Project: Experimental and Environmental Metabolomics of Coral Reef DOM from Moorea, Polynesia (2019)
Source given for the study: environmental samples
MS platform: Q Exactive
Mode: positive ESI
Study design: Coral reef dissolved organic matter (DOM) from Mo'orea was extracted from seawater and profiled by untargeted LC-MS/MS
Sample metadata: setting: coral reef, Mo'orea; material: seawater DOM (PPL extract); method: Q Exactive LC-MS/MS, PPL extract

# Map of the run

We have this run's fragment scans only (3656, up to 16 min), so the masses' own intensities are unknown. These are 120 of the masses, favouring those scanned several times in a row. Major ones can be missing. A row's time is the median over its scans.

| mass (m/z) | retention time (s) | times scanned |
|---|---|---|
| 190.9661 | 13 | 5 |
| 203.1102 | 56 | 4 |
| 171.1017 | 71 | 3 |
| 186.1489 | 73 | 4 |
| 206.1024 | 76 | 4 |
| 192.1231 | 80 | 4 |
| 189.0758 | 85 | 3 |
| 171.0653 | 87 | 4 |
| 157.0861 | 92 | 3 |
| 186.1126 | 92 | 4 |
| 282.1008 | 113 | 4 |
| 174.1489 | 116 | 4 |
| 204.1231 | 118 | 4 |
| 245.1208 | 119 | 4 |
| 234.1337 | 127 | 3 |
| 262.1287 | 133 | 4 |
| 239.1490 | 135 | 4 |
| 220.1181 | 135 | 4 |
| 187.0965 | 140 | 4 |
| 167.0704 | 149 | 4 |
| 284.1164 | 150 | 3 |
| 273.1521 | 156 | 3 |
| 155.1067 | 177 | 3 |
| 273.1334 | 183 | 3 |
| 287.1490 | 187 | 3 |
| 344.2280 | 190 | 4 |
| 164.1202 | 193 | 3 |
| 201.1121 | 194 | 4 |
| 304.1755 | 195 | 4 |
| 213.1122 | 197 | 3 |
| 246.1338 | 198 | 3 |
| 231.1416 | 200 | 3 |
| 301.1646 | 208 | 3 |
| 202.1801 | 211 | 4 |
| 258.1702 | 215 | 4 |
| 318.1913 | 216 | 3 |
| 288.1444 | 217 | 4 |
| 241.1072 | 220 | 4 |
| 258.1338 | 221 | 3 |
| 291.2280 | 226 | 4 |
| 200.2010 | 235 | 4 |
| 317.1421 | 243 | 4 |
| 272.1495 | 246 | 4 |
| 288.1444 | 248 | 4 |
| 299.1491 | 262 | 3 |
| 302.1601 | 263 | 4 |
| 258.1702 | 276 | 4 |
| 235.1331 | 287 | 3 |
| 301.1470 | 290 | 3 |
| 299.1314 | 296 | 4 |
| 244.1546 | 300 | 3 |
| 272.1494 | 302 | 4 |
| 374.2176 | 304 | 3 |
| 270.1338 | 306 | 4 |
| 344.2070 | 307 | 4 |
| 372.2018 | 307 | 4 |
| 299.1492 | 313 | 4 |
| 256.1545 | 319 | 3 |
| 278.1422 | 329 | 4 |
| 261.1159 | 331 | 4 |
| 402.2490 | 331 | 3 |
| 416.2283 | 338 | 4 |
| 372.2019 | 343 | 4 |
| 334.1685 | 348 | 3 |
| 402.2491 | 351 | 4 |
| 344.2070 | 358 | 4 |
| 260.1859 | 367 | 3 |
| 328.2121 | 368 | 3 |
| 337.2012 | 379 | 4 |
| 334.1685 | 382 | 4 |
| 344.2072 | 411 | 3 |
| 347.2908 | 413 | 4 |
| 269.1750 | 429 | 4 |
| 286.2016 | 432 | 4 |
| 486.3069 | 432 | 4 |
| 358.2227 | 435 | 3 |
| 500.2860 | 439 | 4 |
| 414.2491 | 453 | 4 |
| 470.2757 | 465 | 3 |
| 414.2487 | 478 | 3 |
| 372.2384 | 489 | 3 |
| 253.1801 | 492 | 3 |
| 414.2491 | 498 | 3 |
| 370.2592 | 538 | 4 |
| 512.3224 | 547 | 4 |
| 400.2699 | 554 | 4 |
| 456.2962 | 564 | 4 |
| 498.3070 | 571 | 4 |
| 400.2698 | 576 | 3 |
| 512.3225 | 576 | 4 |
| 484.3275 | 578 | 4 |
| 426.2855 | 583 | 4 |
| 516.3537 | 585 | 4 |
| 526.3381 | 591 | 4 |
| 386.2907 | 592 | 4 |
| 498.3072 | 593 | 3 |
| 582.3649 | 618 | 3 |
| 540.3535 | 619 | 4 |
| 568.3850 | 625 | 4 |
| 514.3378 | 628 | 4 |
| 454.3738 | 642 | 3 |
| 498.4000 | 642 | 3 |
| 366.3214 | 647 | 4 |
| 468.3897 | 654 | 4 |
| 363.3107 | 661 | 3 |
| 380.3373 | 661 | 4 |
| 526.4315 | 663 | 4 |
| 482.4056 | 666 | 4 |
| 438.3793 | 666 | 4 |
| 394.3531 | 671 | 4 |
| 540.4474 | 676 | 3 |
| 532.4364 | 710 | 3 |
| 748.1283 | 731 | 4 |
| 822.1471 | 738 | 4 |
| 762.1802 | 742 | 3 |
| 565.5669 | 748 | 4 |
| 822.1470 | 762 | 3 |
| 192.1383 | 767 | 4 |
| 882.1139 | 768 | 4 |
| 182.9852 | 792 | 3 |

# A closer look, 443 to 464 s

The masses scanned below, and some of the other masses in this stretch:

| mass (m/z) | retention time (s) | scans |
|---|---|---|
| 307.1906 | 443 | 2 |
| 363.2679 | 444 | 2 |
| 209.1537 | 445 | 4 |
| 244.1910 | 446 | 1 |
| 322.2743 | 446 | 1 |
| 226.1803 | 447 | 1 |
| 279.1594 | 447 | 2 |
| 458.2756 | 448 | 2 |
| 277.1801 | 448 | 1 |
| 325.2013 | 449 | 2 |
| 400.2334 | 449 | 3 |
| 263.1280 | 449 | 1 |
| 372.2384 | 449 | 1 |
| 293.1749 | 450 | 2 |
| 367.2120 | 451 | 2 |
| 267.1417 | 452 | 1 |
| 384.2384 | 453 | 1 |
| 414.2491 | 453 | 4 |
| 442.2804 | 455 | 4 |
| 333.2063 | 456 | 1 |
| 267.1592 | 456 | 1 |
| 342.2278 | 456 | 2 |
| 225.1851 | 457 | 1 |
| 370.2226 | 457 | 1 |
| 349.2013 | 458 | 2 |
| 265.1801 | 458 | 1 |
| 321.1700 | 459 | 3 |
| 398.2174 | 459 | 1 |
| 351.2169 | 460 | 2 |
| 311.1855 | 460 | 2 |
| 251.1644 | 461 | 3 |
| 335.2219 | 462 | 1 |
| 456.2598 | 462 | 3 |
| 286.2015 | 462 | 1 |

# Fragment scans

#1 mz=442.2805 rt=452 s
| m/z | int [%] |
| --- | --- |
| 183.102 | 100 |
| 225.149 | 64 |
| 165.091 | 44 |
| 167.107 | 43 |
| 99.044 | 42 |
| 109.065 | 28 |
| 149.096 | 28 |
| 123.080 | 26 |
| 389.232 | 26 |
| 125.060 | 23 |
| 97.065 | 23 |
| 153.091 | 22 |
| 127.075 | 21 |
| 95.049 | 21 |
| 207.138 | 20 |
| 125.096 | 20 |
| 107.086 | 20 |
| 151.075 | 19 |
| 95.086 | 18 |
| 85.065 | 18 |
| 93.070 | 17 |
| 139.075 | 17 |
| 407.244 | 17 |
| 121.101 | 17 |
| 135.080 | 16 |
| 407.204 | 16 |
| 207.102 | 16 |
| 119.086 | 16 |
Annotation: Ion C23H40NO7+, likely [M+NH4]+ of C23H36O7; structure open.
Peak formulas, by exact mass:
85.065 C5H9O+
93.070 C7H9+
95.049 C6H7O+
95.086 C7H11+
97.065 C6H9O+
99.044 C5H7O2+
107.086 C8H11+
109.065 C7H9O+
119.086 C9H11+
151.075 C9H11O2+
183.102 C10H15O3+
207.102 C12H15O3+
207.138 C13H19O2+
225.149 C13H21O3+
389.232 C23H33O5+ (loss of 2 H2O + NH3)
407.244 C23H35O6+ (loss of H2O + NH3)

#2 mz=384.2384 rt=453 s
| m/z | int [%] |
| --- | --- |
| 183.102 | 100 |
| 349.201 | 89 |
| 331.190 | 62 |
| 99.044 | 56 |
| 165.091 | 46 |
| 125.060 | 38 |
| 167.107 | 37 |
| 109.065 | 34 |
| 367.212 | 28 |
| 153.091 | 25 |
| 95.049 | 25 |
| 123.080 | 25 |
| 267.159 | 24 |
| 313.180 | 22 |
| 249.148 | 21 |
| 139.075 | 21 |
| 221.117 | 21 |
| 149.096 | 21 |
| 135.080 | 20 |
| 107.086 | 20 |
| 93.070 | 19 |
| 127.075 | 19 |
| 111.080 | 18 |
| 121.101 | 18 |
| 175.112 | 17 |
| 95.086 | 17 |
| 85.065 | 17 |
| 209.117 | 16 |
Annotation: Ion C20H34NO6+, likely [M+NH4]+ of C20H30O6; structure open.
Peak formulas, by exact mass:
85.065 C5H9O+
93.070 C7H9+
95.049 C6H7O+
95.086 C7H11+
99.044 C5H7O2+
107.086 C8H11+
109.065 C7H9O+
111.080 C7H11O+
175.112 C12H15O+
183.102 C10H15O3+
209.117 C12H17O3+
221.117 C13H17O3+
249.148 C15H21O3+
267.159 C15H23O4+
313.180 C20H25O3+
331.190 C20H27O4+ (loss of 2 H2O + NH3)
349.201 C20H29O5+ (loss of H2O + NH3)
367.212 C20H31O6+ (loss of NH3)

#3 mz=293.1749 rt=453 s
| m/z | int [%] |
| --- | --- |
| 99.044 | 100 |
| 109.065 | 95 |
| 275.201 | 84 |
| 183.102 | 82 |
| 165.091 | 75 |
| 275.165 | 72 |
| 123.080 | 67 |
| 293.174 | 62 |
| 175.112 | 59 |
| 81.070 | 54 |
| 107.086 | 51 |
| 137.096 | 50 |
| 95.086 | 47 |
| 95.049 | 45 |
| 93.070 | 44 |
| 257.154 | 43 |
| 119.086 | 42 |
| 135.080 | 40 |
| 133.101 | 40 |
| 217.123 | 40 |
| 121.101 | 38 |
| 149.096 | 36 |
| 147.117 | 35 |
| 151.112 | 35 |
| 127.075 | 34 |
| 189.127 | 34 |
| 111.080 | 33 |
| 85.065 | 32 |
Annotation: Ion formula C17H25O4+; adduct and structure open.
Peak formulas, by exact mass:
81.070 C6H9+
85.065 C5H9O+
93.070 C7H9+
95.049 C6H7O+
95.086 C7H11+
99.044 C5H7O2+
107.086 C8H11+
109.065 C7H9O+
111.080 C7H11O+
119.086 C9H11+
147.117 C11H15+
175.112 C12H15O+
183.102 C10H15O3+
189.127 C13H17O+
217.123 C14H17O2+ (loss of C3H8O2)
257.154 C17H21O2+ (loss of 2 H2O)
275.165 C17H23O3+ (loss of H2O)
293.174 C17H25O4+ (precursor)

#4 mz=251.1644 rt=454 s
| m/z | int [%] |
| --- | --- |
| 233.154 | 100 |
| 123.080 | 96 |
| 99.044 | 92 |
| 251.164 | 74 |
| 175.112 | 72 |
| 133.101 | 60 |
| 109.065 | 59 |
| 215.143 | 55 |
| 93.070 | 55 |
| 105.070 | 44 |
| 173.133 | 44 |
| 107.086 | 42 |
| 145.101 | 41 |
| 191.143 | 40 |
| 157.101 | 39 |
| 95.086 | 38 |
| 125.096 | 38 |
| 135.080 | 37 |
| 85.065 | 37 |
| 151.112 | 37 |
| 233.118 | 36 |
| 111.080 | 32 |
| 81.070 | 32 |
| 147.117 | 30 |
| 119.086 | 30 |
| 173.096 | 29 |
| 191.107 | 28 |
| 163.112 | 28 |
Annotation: Ion formula C15H23O3+; adduct and structure open.
Peak formulas, by exact mass:
81.070 C6H9+
85.065 C5H9O+
93.070 C7H9+
95.086 C7H11+
99.044 C5H7O2+
105.070 C8H9+
107.086 C8H11+
109.065 C7H9O+
111.080 C7H11O+
119.086 C9H11+
147.117 C11H15+
157.101 C12H13+
163.112 C11H15O+ (loss of C4H8O2)
173.096 C12H13O+
173.133 C13H17+ (loss of C2H6O3)
175.112 C12H15O+ (loss of C3H8O2)
191.107 C12H15O2+ (loss of C3H8O)
191.143 C13H19O+ (loss of C2H4O2)
215.143 C15H19O+ (loss of 2 H2O)
233.154 C15H21O2+ (loss of H2O)
251.164 C15H23O3+ (precursor)

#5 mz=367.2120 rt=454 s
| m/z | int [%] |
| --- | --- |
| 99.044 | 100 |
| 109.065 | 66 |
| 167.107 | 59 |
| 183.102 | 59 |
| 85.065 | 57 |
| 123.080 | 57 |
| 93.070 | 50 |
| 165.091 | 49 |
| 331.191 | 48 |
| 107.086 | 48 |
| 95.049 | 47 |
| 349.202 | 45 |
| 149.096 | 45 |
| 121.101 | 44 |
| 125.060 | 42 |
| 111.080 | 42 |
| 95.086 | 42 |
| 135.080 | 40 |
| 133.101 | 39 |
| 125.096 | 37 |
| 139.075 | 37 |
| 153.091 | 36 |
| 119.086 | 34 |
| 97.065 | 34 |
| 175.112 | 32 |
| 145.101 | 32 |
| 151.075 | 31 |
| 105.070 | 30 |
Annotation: Ion formula C20H31O6+; adduct and structure open.
Peak formulas, by exact mass:
85.065 C5H9O+
93.070 C7H9+
95.049 C6H7O+
95.086 C7H11+
97.065 C6H9O+
99.044 C5H7O2+
105.070 C8H9+
107.086 C8H11+
109.065 C7H9O+
111.080 C7H11O+
119.086 C9H11+
151.075 C9H11O2+
175.112 C12H15O+
183.102 C10H15O3+
331.191 C20H27O4+ (loss of 2 H2O)
349.202 C20H29O5+ (loss of H2O)

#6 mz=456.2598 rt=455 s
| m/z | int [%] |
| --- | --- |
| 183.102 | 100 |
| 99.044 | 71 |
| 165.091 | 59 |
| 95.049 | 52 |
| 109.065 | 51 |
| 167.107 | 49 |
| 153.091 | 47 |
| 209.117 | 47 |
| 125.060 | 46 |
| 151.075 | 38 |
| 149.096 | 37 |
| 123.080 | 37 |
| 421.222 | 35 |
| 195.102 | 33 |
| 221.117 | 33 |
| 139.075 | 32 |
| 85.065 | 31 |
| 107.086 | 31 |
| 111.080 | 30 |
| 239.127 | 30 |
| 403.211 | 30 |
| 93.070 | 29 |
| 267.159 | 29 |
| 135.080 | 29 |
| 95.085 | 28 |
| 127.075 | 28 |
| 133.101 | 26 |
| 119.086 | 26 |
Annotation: Ion formula C23H38NO8+; adduct and structure open.
Peak formulas, by exact mass:
85.065 C5H9O+
93.070 C7H9+
95.049 C6H7O+
95.085 C7H11+
99.044 C5H7O2+
107.086 C8H11+
109.065 C7H9O+
111.080 C7H11O+
119.086 C9H11+
151.075 C9H11O2+
183.102 C10H15O3+
195.102 C11H15O3+
209.117 C12H17O3+
221.117 C13H17O3+
267.159 C15H23O4+
403.211 C23H31O6+ (loss of 2 H2O + NH3)
421.222 C23H33O7+ (loss of H2O + NH3)

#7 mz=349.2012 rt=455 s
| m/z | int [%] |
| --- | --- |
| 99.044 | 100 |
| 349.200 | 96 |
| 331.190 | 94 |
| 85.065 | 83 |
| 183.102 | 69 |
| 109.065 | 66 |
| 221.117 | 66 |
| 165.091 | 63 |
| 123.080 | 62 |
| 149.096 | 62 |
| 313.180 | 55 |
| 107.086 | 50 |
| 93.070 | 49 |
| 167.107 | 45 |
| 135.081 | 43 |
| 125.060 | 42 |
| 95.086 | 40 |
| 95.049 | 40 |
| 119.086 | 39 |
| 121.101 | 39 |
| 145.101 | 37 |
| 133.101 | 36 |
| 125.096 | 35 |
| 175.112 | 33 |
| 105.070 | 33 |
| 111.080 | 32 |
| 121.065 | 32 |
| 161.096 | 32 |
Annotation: Ion formula C20H29O5+; adduct and structure open.
Peak formulas, by exact mass:
85.065 C5H9O+
93.070 C7H9+
95.049 C6H7O+
95.086 C7H11+
99.044 C5H7O2+
105.070 C8H9+
107.086 C8H11+
109.065 C7H9O+
111.080 C7H11O+
119.086 C9H11+
161.096 C11H13O+
175.112 C12H15O+
183.102 C10H15O3+
221.117 C13H17O3+
313.180 C20H25O3+ (loss of 2 H2O)
331.190 C20H27O4+ (loss of H2O)
349.200 C20H29O5+ (precursor)

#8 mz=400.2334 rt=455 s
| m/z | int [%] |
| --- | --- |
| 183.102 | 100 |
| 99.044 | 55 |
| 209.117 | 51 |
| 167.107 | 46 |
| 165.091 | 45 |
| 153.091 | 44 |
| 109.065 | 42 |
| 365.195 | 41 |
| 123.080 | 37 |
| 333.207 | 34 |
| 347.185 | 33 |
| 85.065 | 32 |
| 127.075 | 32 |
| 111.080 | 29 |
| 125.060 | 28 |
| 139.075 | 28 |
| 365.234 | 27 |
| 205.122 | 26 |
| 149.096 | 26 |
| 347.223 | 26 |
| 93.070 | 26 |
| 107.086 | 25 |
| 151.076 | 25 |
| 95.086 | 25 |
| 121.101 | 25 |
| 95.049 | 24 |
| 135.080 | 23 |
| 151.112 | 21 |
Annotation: Ion C20H34NO7+, likely [M+NH4]+ of C20H30O7; structure open.
Peak formulas, by exact mass:
85.065 C5H9O+
93.070 C7H9+
95.049 C6H7O+
95.086 C7H11+
99.044 C5H7O2+
107.086 C8H11+
109.065 C7H9O+
111.080 C7H11O+
151.076 C9H11O2+
183.102 C10H15O3+
205.122 C13H17O2+
209.117 C12H17O3+
347.185 C20H27O5+ (loss of 2 H2O + NH3)
365.195 C20H29O6+ (loss of H2O + NH3)

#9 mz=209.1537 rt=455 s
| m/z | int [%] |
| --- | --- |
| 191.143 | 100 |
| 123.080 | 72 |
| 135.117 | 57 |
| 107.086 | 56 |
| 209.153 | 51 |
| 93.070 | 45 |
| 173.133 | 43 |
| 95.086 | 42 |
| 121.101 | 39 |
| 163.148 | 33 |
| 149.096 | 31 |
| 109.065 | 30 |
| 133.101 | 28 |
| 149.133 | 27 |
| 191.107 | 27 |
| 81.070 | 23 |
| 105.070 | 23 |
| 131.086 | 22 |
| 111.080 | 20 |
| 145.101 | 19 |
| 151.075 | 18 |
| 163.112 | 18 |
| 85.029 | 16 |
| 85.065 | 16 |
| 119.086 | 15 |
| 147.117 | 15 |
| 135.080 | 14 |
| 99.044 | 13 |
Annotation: Ion formula C13H21O2+; adduct and structure open.
Peak formulas, by exact mass:
81.070 C6H9+
85.029 C4H5O2+
85.065 C5H9O+
93.070 C7H9+
95.086 C7H11+
99.044 C5H7O2+
105.070 C8H9+
107.086 C8H11+
109.065 C7H9O+
111.080 C7H11O+ (loss of C6H10O)
119.086 C9H11+ (loss of C4H10O2)
131.086 C10H11+
135.117 C10H15+ (loss of C3H6O2)
147.117 C11H15+ (loss of C2H6O2)
149.133 C11H17+ (loss of C2H4O2)
151.075 C9H11O2+ (loss of C4H10)
163.112 C11H15O+ (loss of C2H6O)
163.148 C12H19+ (loss of CH2O2)
173.133 C13H17+ (loss of 2 H2O)
191.143 C13H19O+ (loss of H2O)
209.153 C13H21O2+ (precursor)

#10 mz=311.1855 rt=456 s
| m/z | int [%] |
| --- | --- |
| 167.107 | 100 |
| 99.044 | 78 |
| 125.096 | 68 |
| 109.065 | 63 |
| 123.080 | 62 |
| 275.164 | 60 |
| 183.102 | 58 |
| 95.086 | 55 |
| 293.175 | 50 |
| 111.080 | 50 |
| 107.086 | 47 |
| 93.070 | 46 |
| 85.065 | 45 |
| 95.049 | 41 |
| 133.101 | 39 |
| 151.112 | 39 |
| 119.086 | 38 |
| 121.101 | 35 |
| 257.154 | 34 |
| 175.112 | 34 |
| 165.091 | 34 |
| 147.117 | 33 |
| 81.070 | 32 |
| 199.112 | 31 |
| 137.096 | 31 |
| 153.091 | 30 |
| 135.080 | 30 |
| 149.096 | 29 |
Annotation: Ion formula C17H27O5+; adduct and structure open.
Peak formulas, by exact mass:
81.070 C6H9+
85.065 C5H9O+
93.070 C7H9+
95.049 C6H7O+
95.086 C7H11+
99.044 C5H7O2+
107.086 C8H11+
109.065 C7H9O+
111.080 C7H11O+
119.086 C9H11+
147.117 C11H15+
175.112 C12H15O+
183.102 C10H15O3+
199.112 C14H15O+
257.154 C17H21O2+ (loss of 3 H2O)
275.164 C17H23O3+ (loss of 2 H2O)
293.175 C17H25O4+ (loss of H2O)

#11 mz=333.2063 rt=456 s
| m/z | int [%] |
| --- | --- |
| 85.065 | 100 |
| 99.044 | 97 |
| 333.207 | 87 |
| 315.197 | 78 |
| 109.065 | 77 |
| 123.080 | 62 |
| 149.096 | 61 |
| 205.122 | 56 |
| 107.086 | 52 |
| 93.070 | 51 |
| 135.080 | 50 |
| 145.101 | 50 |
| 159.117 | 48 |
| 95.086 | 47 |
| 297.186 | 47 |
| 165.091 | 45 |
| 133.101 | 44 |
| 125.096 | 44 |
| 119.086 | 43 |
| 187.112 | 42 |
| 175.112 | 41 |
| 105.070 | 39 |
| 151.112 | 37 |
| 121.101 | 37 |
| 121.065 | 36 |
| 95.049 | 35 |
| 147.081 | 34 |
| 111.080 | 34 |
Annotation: Ion formula C20H29O4+; adduct and structure open.
Peak formulas, by exact mass:
85.065 C5H9O+
93.070 C7H9+
95.049 C6H7O+
95.086 C7H11+
99.044 C5H7O2+
105.070 C8H9+
107.086 C8H11+
109.065 C7H9O+
111.080 C7H11O+
119.086 C9H11+
147.081 C10H11O+
159.117 C12H15+
175.112 C12H15O+
187.112 C13H15O+
205.122 C13H17O2+
333.207 C20H29O4+ (precursor)

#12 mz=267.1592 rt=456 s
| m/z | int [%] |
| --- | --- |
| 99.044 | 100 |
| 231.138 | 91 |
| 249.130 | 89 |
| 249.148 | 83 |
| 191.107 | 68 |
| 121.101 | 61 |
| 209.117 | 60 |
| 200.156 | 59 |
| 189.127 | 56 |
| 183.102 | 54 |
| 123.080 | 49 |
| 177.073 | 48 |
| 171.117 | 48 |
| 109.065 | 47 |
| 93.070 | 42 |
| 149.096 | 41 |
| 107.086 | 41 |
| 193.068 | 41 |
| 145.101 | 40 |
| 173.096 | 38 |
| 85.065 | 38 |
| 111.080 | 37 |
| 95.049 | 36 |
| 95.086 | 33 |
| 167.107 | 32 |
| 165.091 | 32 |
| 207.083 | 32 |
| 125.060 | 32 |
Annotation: Ion formula C15H23O4+; adduct and structure open.
Peak formulas, by exact mass:
85.065 C5H9O+
93.070 C7H9+
95.049 C6H7O+
95.086 C7H11+
99.044 C5H7O2+
107.086 C8H11+
109.065 C7H9O+
111.080 C7H11O+
171.117 C13H15+
173.096 C12H13O+
183.102 C10H15O3+ (loss of C5H8O)
189.127 C13H17O+ (loss of C2H6O3)
191.107 C12H15O2+ (loss of C3H8O2)
209.117 C12H17O3+ (loss of C3H6O)
231.138 C15H19O2+ (loss of 2 H2O)
249.148 C15H21O3+ (loss of H2O)

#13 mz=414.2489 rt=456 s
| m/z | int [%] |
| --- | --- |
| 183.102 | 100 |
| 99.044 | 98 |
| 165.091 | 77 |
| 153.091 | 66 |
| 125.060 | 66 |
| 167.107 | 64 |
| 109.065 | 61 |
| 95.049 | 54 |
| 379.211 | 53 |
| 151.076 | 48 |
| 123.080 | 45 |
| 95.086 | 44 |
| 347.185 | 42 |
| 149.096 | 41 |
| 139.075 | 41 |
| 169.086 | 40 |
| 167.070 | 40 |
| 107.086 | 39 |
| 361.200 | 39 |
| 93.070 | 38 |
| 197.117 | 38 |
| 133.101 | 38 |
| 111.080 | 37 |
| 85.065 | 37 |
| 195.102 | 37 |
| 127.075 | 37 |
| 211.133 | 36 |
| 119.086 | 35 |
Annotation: Ion C21H36NO7+, likely [M+NH4]+ of C21H32O7; structure open.
Peak formulas, by exact mass:
85.065 C5H9O+
93.070 C7H9+
95.049 C6H7O+
95.086 C7H11+
99.044 C5H7O2+
107.086 C8H11+
109.065 C7H9O+
111.080 C7H11O+
119.086 C9H11+
151.076 C9H11O2+
167.070 C9H11O3+
169.086 C9H13O3+
183.102 C10H15O3+
195.102 C11H15O3+
197.117 C11H17O3+
211.133 C12H19O3+
347.185 C20H27O5+
361.200 C21H29O5+ (loss of 2 H2O + NH3)
379.211 C21H31O6+ (loss of H2O + NH3)

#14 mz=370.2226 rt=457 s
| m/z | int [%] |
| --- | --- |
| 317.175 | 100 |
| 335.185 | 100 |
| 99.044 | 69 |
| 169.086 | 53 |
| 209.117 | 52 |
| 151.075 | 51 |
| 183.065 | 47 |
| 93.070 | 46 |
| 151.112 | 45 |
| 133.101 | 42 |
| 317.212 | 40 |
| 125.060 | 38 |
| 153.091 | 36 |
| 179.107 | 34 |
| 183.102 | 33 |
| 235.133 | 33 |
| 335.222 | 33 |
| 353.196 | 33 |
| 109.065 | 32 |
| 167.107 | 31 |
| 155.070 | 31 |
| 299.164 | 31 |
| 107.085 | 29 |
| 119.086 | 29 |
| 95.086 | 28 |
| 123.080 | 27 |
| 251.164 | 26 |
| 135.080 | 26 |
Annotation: Ion C19H32NO6+, likely [M+NH4]+ of C19H28O6; structure open.
Peak formulas, by exact mass:
93.070 C7H9+
95.086 C7H11+
99.044 C5H7O2+
107.085 C8H11+
109.065 C7H9O+
119.086 C9H11+
151.075 C9H11O2+
155.070 C8H11O3+
169.086 C9H13O3+
179.107 C11H15O2+
183.065 C9H11O4+
183.102 C10H15O3+
209.117 C12H17O3+
235.133 C14H19O3+
251.164 C15H23O3+
299.164 C19H23O3+
317.175 C19H25O4+ (loss of 2 H2O + NH3)
335.185 C19H27O5+ (loss of H2O + NH3)
353.196 C19H29O6+ (loss of NH3)

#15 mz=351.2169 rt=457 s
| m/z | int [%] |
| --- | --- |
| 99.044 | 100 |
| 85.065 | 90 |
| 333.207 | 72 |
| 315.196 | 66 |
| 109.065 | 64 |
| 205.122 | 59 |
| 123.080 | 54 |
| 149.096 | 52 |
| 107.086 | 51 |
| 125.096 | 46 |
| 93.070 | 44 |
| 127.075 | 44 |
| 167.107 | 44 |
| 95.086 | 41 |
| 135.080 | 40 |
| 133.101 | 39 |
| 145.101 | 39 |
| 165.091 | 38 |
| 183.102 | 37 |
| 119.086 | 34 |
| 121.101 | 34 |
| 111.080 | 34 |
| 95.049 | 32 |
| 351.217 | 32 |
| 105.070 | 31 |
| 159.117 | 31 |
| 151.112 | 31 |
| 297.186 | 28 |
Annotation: Ion formula C20H31O5+; adduct and structure open.
Peak formulas, by exact mass:
85.065 C5H9O+
93.070 C7H9+
95.049 C6H7O+
95.086 C7H11+
99.044 C5H7O2+
105.070 C8H9+
107.086 C8H11+
109.065 C7H9O+
111.080 C7H11O+
119.086 C9H11+
159.117 C12H15+
183.102 C10H15O3+
205.122 C13H17O2+
297.186 C20H25O2+ (loss of 3 H2O)
315.196 C20H27O3+ (loss of 2 H2O)
333.207 C20H29O4+ (loss of H2O)
351.217 C20H31O5+ (precursor)

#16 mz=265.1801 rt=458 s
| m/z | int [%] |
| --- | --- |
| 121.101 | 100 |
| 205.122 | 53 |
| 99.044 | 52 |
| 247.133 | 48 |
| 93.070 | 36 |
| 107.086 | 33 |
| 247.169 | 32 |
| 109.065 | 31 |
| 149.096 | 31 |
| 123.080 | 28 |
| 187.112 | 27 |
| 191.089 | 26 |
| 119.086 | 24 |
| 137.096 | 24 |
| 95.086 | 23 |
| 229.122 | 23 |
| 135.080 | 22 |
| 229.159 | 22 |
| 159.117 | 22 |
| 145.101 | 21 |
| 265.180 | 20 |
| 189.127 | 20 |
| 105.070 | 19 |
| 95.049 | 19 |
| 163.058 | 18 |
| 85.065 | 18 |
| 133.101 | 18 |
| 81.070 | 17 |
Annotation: Ion formula C16H25O3+; adduct and structure open.
Peak formulas, by exact mass:
81.070 C6H9+
85.065 C5H9O+
93.070 C7H9+
95.049 C6H7O+
95.086 C7H11+
99.044 C5H7O2+
105.070 C8H9+
107.086 C8H11+
109.065 C7H9O+
119.086 C9H11+
159.117 C12H15+
187.112 C13H15O+
189.127 C13H17O+ (loss of C3H8O2)
205.122 C13H17O2+ (loss of C3H8O)
229.159 C16H21O+ (loss of 2 H2O)
247.169 C16H23O2+ (loss of H2O)
265.180 C16H25O3+ (precursor)

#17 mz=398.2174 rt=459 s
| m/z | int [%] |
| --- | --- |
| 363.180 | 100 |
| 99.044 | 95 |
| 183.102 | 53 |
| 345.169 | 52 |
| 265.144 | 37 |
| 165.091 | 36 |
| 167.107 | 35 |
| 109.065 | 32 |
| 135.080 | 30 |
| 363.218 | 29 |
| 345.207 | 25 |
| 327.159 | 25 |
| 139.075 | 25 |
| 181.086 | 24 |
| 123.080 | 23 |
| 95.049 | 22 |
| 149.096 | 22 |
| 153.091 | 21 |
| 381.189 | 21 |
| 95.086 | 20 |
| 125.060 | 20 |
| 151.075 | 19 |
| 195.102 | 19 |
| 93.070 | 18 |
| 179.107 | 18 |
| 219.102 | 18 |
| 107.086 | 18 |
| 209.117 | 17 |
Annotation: Ion C20H32NO7+, likely [M+NH4]+ of C20H28O7; structure open.
Peak formulas, by exact mass:
93.070 C7H9+
95.049 C6H7O+
95.086 C7H11+
99.044 C5H7O2+
107.086 C8H11+
109.065 C7H9O+
151.075 C9H11O2+
179.107 C11H15O2+
181.086 C10H13O3+
183.102 C10H15O3+
195.102 C11H15O3+
209.117 C12H17O3+
219.102 C13H15O3+
265.144 C15H21O4+
327.159 C20H23O4+
345.169 C20H25O5+ (loss of 2 H2O + NH3)
363.180 C20H27O6+ (loss of H2O + NH3)

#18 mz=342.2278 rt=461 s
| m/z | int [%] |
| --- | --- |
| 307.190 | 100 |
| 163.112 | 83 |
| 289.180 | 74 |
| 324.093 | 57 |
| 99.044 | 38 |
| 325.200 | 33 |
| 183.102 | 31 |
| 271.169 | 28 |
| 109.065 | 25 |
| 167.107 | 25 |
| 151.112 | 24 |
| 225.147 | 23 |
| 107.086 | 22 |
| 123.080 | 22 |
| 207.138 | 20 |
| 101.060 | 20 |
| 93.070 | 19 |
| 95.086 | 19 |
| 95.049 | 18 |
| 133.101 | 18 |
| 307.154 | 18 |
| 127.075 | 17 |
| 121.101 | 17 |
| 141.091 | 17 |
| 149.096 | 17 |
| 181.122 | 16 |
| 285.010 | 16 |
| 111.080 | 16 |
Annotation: Ion formula C18H32NO5+; adduct and structure open.
Peak formulas, by exact mass:
93.070 C7H9+
95.049 C6H7O+
95.086 C7H11+
99.044 C5H7O2+
101.060 C5H9O2+
107.086 C8H11+
109.065 C7H9O+
111.080 C7H11O+
141.091 C8H13O2+
163.112 C11H15O+
181.122 C11H17O2+
183.102 C10H15O3+
207.138 C13H19O2+
271.169 C18H23O2+
289.180 C18H25O3+ (loss of 2 H2O + NH3)
307.190 C18H27O4+ (loss of H2O + NH3)
325.200 C18H29O5+ (loss of NH3)

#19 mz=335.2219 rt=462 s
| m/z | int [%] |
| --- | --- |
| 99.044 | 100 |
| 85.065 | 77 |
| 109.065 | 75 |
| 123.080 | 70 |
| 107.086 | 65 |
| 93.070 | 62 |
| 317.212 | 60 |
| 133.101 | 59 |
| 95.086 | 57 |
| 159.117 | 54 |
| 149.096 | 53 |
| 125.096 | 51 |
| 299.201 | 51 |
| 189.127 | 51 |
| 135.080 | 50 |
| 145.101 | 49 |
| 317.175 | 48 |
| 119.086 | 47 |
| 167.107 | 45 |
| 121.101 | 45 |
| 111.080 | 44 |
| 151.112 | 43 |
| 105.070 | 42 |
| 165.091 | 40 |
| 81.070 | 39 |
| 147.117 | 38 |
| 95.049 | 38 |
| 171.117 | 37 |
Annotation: Ion formula C20H31O4+; adduct and structure open.
Peak formulas, by exact mass:
81.070 C6H9+
85.065 C5H9O+
93.070 C7H9+
95.049 C6H7O+
95.086 C7H11+
99.044 C5H7O2+
105.070 C8H9+
107.086 C8H11+
109.065 C7H9O+
111.080 C7H11O+
119.086 C9H11+
147.117 C11H15+
159.117 C12H15+
171.117 C13H15+
189.127 C13H17O+
299.201 C20H27O2+ (loss of 2 H2O)
317.212 C20H29O3+ (loss of H2O)

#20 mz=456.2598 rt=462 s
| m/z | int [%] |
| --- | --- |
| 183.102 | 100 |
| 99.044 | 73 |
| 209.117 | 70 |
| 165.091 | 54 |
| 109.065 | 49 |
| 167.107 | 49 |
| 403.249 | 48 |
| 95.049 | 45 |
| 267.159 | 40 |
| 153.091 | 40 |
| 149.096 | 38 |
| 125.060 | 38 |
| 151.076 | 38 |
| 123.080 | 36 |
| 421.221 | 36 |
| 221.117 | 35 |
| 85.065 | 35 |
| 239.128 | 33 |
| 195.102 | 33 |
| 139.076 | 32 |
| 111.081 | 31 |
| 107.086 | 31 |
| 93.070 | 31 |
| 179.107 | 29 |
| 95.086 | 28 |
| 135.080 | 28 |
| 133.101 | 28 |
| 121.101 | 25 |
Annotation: Ion C23H38NO8+, likely [M+NH4]+ of C23H34O8; structure open.
Peak formulas, by exact mass:
85.065 C5H9O+
93.070 C7H9+
95.049 C6H7O+
95.086 C7H11+
99.044 C5H7O2+
107.086 C8H11+
109.065 C7H9O+
111.081 C7H11O+
151.076 C9H11O2+
179.107 C11H15O2+
183.102 C10H15O3+
195.102 C11H15O3+
209.117 C12H17O3+
221.117 C13H17O3+
239.128 C13H19O4+
267.159 C15H23O4+

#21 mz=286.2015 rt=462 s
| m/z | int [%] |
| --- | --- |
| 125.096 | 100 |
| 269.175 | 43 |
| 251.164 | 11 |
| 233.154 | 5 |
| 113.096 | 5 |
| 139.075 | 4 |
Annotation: Ion formula C15H28NO4+; adduct and structure open.
Peak formulas, by exact mass:
113.096 C7H13O+
233.154 C15H21O2+ (loss of 2 H2O + NH3)
251.164 C15H23O3+ (loss of H2O + NH3)
269.175 C15H25O4+ (loss of NH3)

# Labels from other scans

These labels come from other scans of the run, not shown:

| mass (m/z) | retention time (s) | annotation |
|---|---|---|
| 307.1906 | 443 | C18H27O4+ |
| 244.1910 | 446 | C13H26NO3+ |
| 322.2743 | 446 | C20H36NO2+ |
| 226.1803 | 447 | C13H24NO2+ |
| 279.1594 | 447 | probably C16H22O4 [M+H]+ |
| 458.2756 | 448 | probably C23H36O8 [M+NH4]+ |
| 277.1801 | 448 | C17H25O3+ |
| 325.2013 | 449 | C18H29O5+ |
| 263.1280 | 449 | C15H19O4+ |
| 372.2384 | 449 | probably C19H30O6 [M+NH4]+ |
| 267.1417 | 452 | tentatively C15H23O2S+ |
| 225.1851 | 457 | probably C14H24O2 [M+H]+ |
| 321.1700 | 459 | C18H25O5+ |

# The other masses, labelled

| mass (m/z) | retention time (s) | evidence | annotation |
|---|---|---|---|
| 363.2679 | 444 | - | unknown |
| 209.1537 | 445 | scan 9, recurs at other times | C13H21O2+ (perhaps background, or a peak's tail) |
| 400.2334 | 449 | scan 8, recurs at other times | probably C20H30O7 [M+NH4]+ (perhaps background, or a peak's tail) |
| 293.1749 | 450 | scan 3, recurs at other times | C17H25O4+ (perhaps background, or a peak's tail) |
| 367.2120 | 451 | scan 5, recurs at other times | C20H31O6+ (perhaps background, or a peak's tail) |
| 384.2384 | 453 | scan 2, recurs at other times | probably C20H30O6 [M+NH4]+ (perhaps background, or a peak's tail) |
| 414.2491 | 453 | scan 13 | probably C21H32O7 [M+NH4]+ |
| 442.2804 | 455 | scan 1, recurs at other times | probably C23H36O7 [M+NH4]+ (perhaps background, or a peak's tail) |
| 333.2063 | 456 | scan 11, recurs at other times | C20H29O4+ (perhaps background, or a peak's tail) |
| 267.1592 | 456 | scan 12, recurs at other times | C15H23O4+ (perhaps background, or a peak's tail) |
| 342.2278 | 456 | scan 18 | C18H32NO5+ |
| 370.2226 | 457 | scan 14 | probably C19H28O6 [M+NH4]+ |
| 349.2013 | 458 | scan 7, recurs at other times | C20H29O5+ (perhaps background, or a peak's tail) |
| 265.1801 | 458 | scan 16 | C16H25O3+ |
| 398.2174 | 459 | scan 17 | probably C20H28O7 [M+NH4]+ |
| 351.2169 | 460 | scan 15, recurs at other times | C20H31O5+ (perhaps background, or a peak's tail) |
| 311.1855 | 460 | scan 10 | C17H27O5+ |
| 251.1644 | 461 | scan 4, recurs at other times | C15H23O3+ (perhaps background, or a peak's tail) |
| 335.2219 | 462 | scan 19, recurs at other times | C20H31O4+ (perhaps background, or a peak's tail) |
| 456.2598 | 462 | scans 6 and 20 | probably C23H34O8 [M+NH4]+ |
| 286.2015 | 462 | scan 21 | C15H28NO4+ |